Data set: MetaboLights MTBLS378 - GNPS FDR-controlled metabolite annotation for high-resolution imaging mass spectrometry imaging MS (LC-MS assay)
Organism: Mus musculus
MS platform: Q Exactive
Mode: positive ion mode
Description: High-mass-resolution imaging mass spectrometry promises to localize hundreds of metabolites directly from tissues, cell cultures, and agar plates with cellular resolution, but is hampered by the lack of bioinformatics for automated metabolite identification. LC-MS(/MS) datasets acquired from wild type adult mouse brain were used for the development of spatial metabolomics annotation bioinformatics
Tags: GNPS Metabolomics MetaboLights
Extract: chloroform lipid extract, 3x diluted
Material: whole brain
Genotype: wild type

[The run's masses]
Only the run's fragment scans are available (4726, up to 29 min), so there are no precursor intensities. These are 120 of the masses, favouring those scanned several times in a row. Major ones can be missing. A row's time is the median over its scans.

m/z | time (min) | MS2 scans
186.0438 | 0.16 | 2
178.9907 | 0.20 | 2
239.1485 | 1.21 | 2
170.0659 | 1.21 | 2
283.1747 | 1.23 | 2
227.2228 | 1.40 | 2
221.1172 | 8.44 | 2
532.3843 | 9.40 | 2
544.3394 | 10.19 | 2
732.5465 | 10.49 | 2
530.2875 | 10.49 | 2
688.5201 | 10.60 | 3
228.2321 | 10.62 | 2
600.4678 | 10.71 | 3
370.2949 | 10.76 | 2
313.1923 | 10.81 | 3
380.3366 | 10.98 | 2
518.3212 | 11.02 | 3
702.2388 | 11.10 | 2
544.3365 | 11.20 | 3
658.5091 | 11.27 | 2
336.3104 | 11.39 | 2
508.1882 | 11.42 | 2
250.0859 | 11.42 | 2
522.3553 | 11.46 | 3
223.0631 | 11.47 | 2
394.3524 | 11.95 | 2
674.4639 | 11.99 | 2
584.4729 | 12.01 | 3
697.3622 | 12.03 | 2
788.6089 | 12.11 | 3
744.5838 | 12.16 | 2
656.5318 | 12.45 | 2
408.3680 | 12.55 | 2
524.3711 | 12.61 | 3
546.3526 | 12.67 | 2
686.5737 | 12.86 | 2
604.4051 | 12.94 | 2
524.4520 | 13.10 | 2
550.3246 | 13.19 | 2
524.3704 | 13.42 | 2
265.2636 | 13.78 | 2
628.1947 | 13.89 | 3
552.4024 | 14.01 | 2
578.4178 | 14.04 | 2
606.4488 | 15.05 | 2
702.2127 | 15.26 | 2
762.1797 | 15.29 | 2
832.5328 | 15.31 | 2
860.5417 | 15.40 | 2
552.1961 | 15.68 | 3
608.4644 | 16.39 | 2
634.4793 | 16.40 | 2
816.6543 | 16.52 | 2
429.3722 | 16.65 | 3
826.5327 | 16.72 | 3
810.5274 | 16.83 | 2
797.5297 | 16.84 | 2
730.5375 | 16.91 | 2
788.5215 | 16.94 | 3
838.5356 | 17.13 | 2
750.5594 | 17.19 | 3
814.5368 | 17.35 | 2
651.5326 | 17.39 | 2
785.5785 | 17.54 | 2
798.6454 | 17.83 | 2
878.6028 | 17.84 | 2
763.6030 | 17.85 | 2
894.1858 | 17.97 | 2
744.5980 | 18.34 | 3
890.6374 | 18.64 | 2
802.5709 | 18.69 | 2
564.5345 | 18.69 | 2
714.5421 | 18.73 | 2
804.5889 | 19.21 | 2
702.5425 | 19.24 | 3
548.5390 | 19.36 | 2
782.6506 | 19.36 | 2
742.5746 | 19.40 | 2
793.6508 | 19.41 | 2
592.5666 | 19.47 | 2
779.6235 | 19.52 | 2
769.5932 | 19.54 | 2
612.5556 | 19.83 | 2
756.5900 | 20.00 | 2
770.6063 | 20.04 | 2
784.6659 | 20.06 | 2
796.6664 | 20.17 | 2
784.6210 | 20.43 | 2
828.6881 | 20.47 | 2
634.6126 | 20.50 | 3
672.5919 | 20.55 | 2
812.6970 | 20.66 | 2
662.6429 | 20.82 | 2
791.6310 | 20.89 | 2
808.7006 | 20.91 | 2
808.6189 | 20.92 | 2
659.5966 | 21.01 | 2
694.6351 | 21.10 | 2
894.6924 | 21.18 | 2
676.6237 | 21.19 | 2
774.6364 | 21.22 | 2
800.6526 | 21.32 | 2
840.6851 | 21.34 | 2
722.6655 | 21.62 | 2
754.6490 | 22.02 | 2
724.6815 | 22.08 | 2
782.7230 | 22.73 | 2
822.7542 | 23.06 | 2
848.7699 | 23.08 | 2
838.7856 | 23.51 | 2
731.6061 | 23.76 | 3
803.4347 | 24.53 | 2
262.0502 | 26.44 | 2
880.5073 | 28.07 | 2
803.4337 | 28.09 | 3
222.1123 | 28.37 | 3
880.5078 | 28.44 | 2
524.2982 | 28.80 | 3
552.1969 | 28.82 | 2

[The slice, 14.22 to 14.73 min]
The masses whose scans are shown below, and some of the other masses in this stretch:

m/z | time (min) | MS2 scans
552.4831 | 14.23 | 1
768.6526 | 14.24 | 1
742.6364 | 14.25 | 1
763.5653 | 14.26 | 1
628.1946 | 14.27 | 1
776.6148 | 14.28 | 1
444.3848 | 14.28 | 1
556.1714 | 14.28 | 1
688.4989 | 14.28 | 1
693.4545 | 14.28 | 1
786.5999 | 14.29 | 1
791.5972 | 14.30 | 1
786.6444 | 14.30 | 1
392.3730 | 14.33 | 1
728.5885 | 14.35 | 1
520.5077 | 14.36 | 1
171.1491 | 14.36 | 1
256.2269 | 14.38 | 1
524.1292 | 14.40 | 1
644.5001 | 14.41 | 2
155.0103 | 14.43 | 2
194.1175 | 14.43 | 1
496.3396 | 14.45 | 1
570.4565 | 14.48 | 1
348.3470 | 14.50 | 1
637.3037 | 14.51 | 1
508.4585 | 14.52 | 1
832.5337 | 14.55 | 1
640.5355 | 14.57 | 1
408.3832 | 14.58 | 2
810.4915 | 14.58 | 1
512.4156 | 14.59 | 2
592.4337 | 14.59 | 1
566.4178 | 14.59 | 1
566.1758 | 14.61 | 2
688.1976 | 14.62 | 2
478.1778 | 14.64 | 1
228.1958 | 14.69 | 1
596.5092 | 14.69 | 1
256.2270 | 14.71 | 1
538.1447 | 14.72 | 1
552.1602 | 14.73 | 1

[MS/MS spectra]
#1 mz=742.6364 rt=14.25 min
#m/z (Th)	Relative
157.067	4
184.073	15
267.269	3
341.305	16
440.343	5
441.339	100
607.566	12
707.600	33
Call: Fragments are those of a diacylglycerol. Mass fits DG 18:0_26:6, C47H80O5, as [M+NH4]+.
Peaks: m/z 707.600 C47H79O4+; m/z 607.566 C39H75O4+; m/z 341.305 C21H41O3+

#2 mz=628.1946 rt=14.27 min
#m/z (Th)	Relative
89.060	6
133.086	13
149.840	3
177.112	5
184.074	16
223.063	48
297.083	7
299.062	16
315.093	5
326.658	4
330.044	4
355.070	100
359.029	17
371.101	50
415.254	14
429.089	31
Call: Likely siloxane background ion.

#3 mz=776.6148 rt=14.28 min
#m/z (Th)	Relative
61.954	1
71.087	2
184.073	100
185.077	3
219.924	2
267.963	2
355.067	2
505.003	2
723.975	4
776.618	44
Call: Lipid: PC 35:0 (C43H86NO8P, [M+H]+).

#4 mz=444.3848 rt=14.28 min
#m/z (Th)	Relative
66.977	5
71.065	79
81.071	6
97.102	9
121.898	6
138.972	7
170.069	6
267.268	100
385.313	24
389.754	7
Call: Losses from the precursor: C3H9N to 385.313. Small ions: 97.102 C7H13+. No confident formula. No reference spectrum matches.

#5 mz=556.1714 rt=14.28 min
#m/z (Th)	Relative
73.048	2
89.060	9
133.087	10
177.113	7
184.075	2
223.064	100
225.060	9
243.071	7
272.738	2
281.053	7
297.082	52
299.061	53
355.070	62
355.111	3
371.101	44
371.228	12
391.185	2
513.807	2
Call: Likely siloxane background ion.

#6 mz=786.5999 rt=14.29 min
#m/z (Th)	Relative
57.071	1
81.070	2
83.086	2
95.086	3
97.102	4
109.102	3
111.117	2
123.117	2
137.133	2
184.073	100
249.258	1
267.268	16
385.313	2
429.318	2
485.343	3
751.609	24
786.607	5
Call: Lipid: PC 36:2 (C44H84NO8P, [M+H]+).
Peaks: m/z 786.607 precursor; m/z 267.268 C18H35O+

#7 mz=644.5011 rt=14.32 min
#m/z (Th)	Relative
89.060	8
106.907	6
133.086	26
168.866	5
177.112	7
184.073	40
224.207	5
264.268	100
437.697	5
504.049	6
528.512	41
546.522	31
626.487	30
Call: Likely formula C36H70NO6P ([M+H]+, ion C36H71NO6P+). Class: Sphingolipids.
Peaks: m/z 264.268 C18H34N+

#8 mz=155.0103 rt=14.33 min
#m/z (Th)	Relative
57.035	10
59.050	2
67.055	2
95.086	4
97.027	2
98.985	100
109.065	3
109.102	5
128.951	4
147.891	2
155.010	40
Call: The ion is C3H8O5P+. This scan alone may not settle the call.
Peaks: m/z 155.010 precursor; m/z 98.985 H4O4P+

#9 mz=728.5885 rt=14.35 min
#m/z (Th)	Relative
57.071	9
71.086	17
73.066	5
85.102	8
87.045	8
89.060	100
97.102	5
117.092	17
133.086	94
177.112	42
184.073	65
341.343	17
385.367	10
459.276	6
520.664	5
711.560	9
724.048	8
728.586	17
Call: Small ions: 133.086 C6H13O3+, 117.092 C6H13O2+, 97.102 C7H13+, 89.060 C4H9O2+, 87.045 C4H7O2+. Possible markers: 133.086 (polyethylene glycol unit), 89.060 (polyethylene glycol unit). No confident formula. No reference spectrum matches.

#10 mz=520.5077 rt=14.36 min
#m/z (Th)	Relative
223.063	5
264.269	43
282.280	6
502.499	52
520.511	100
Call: The ion is C34H66NO2+.
Peaks: m/z 520.511 precursor; m/z 502.499 C34H64NO+; m/z 282.280 C18H36NO+; m/z 264.269 C18H34N+

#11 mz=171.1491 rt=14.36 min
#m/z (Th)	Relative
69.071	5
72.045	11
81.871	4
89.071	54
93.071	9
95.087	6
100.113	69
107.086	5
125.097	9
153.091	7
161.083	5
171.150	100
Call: Likely formula C9H18N2O ([M+H]+, ion C9H19N2O+).
Peaks: m/z 171.150 precursor; m/z 125.097 C8H13O+; m/z 107.086 C8H11+; m/z 100.113 C6H14N+; m/z 95.087 C7H11+; m/z 93.071 C7H9+; m/z 89.071 C3H9N2O+; m/z 72.045 C3H6NO+

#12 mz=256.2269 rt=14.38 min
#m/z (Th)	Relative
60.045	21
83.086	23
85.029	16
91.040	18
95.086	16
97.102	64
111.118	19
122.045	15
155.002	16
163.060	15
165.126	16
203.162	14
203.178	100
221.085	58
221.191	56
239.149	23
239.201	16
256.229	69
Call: Losses from the precursor: NH3 to 239.201, H2O + NH3 to 221.191. Small ions: 95.086 C7H11+, 83.086 C6H11+. No confident formula. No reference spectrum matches.

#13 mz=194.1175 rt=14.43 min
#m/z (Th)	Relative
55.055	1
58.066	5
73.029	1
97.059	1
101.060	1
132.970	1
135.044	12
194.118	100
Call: Likely formula C11H15NO2 ([M+H]+, ion C11H16NO2+).
Candidates for C11H15NO2 [M+H]+, with the chance of each: 1,3-Benzodioxolylbutanamine, CCC(N)Cc1ccc2c(c1)OCO2: 0.17; CNC(C)Cc1cccc(C(=O)O)c1 (in silico): 0.03; none of these: 0.80
Peaks: m/z 194.118 precursor; m/z 135.044 C8H7O2+; m/z 101.060 C5H9O2+; m/z 73.029 C3H5O2+; m/z 58.066 C3H8N+; m/z 55.055 C4H7+

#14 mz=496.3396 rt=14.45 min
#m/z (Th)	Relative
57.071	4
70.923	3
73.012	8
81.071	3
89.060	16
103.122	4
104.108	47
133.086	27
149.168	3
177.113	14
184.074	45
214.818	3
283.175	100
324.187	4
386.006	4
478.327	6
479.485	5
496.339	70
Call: LPC 16:0, C24H50NO7P, [M+H]+; lysophosphatidylcholine by its class-specific fragments. Branching and the place of the chain on the backbone are not determined.
Peaks: m/z 496.339 precursor; m/z 478.327 C24H49NO6P+; m/z 104.108 C5H14NO+

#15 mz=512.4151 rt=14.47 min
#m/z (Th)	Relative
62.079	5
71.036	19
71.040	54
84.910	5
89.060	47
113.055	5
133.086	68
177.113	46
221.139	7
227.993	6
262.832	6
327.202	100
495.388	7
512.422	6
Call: Likely formula C26H54O8 ([M+NH4]+, ion C26H58NO8+). Class: Organooxygen compounds.
Candidates for C26H54O8 [M+NH4]+, with the chance of each: Dodecylheptaglycol, CCCCCCCCCCCCOCCOCCOCCOCCOCCOCCOCCO: 0.13; CCCCCCCCCCC(C)OCCOCCOCCOCCOCCOCCOCCO (in silico): 0.07; CCCCCCCC(CCCC)OCCOCCOCCOCCOCCOCCOCCO: 0.06; none of these: 0.74
Peaks: m/z 512.422 precursor; m/z 495.388 C26H55O8+; m/z 327.202 C14H31O8+; m/z 221.139 C10H21O5+; m/z 177.113 C8H17O4+; m/z 133.086 C6H13O3+; m/z 89.060 C4H9O2+

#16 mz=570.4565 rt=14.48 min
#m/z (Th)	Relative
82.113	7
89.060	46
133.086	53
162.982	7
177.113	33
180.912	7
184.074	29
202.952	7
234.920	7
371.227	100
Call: Likely formula C29H60O9 ([M+NH4]+, ion C29H64NO9+).
Candidates for C29H60O9 [M+NH4]+, with the chance of each: CCCCCCCCCCCC(C)OCCOCCOCCOCCOCCOCCOCCOCCO: 0.23; CCCCCCCCCCCCCOCCOCCOCCOCCOCCOCCOCCOCCO: 0.06; CCCCCCC(CCCCCC)OCCOCCOCCOCCOCCOCCOCCOCCO (in silico): 0.03; none of these: 0.68
Peaks: m/z 371.227 C16H35O9+; m/z 177.113 C8H17O4+; m/z 133.086 C6H13O3+; m/z 89.060 C4H9O2+

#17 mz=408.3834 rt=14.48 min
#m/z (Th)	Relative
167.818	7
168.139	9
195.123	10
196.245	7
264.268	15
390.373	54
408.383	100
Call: The ion is C26H50NO2+.
Peaks: m/z 408.383 precursor; m/z 390.373 C26H48NO+; m/z 264.268 C18H34N+; m/z 168.139 C10H18NO+

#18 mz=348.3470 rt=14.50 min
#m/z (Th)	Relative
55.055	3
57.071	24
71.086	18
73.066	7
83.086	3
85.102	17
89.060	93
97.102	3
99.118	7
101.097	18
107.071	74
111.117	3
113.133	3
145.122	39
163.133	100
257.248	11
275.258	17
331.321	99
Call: Likely formula C20H42O3 ([M+NH4]+, ion C20H46NO3+). Class: Organooxygen compounds.
Candidates for C20H42O3 [M+NH4]+, with the chance of each: 1-[2-(2-butoxyethoxy)ethoxy]dodecane, CCCCCCCCCCCCOCCOCCOCCCC: 0.39; none of these: 0.61
Peaks: m/z 331.321 C20H43O3+; m/z 275.258 C16H35O3+; m/z 163.133 C8H19O3+; m/z 145.122 C8H17O2+; m/z 107.071 C4H11O3+; m/z 101.097 C6H13O+; m/z 99.118 C7H15+; m/z 85.102 C6H13+; m/z 73.066 C4H9O+; m/z 71.086 C5H11+; m/z 57.071 C4H9+

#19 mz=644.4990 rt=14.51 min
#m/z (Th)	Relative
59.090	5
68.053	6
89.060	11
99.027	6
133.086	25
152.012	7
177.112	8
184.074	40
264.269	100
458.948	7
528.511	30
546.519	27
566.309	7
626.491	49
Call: Likely formula C36H70NO6P ([M+H]+, ion C36H71NO6P+). Class: Sphingolipids.
Peaks: m/z 626.491 C36H69NO5P+; m/z 264.269 C18H34N+; m/z 152.012 C3H7NO4P+

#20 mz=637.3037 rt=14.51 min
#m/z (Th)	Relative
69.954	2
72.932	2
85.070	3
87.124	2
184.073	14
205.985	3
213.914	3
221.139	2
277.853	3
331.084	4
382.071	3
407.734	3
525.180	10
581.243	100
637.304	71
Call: Losses from the precursor: C4H8 to 581.243. Formula candidates: C33H49O10S+, score 0.20. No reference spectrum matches.

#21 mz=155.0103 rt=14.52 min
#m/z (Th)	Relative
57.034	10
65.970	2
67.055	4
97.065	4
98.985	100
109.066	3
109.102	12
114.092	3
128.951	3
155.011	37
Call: The ion is C3H8O5P+.
Peaks: m/z 155.011 precursor; m/z 98.985 H4O4P+; m/z 57.034 C3H5O+

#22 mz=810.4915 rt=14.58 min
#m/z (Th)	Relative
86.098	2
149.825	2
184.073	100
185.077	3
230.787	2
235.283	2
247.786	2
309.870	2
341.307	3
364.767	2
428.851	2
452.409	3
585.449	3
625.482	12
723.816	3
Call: Tentatively the lipid PS 37:6;O (C43H72NO11P, [M+H]+).

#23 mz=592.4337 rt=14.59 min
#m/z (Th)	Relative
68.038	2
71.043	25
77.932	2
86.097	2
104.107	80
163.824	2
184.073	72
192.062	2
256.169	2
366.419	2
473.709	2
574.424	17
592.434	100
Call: [M+H]+ of LPC 23:1, C31H62NO7P (rule-based lipid annotation). Double-bond position and branching are not determined.
Peaks: m/z 592.434 precursor; m/z 574.424 C31H61NO6P+; m/z 104.107 C5H14NO+

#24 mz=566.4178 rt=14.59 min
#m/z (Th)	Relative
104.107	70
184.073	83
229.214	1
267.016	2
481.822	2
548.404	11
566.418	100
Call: Level 3: LPC 21:0 | C29H60NO7P | [M+H]+.
Peaks: m/z 566.418 precursor; m/z 104.107 C5H14NO+

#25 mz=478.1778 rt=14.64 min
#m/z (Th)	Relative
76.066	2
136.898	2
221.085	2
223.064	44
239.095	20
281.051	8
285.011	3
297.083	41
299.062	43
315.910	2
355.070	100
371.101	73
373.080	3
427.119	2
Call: Likely siloxane background ion. This scan alone may not settle the call.

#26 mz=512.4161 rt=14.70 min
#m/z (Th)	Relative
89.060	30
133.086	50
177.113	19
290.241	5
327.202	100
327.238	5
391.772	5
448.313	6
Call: Likely formula C26H54O8 ([M+NH4]+, ion C26H58NO8+). Class: Organooxygen compounds.
Candidates for C26H54O8 [M+NH4]+, with the chance of each: Dodecylheptaglycol, CCCCCCCCCCCCOCCOCCOCCOCCOCCOCCOCCO: 0.13; CCCCCCCCCCC(C)OCCOCCOCCOCCOCCOCCOCCO (in silico): 0.07; CCCCCCCC(CCCC)OCCOCCOCCOCCOCCOCCOCCO: 0.06; none of these: 0.74
Peaks: m/z 327.202 C14H31O8+; m/z 133.086 C6H13O3+; m/z 89.060 C4H9O2+

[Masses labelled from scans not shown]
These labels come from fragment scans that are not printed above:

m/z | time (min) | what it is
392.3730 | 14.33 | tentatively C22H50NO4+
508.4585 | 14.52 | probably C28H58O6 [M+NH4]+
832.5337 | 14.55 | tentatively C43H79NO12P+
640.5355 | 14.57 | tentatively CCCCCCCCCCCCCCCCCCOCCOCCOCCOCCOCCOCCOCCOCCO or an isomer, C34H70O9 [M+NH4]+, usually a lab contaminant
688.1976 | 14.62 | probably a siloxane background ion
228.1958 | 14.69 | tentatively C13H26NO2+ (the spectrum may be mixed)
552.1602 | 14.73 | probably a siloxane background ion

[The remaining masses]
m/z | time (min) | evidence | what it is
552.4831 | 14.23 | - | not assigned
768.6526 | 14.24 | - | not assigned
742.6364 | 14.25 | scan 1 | DG 18:0_26:6, C47H80O5 [M+NH4]+
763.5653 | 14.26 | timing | probably [M+K]+ of the molecule that gives 742.6364 (DG 18:0_26:6)
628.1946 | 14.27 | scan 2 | probably a siloxane background ion
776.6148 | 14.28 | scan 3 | PC 35:0, C43H86NO8P [M+H]+
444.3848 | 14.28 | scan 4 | not assigned
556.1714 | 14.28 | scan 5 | probably a siloxane background ion
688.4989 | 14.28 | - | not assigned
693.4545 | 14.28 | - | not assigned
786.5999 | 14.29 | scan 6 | PC 36:2, C44H84NO8P [M+H]+
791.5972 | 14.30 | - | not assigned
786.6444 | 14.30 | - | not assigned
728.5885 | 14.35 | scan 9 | not assigned
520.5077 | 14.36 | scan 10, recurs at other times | C34H66NO2+ (perhaps background, or a peak's tail)
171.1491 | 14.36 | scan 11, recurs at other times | probably C9H18N2O [M+H]+ (perhaps background, or a peak's tail)
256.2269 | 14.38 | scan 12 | not assigned
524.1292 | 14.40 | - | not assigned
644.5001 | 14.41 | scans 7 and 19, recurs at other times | probably C36H70NO6P [M+H]+ (perhaps background, or a peak's tail)
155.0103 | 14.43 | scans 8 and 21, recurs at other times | probably C3H8O5P+ (perhaps background, or a peak's tail)
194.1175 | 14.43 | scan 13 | probably C11H15NO2 [M+H]+
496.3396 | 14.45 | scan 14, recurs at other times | LPC 16:0, C24H50NO7P [M+H]+ (perhaps background, or a peak's tail)
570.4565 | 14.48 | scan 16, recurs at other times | probably C29H60O9 [M+NH4]+ (perhaps background, or a peak's tail)
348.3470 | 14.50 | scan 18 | probably C20H42O3 [M+NH4]+
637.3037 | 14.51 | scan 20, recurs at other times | not assigned (perhaps background, or a peak's tail)
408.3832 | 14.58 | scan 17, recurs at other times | C26H50NO2+ (perhaps background, or a peak's tail)
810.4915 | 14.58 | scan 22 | tentatively PS 37:6;O, C43H72NO11P [M+H]+
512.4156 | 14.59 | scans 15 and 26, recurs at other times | probably C26H54O8 [M+NH4]+ (perhaps background, or a peak's tail)
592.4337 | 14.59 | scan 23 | LPC 23:1, C31H62NO7P [M+H]+
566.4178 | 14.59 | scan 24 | LPC 21:0, C29H60NO7P [M+H]+
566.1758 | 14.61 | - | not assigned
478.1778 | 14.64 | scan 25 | probably a siloxane background ion
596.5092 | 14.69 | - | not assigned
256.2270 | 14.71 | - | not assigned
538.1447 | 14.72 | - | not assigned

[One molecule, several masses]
- At 14.25 min, 2 masses probably come from one molecule, DG 18:0_26:6 (C47H80O5): 742.6364 [M+NH4]+ and 763.5653 [M+K]+.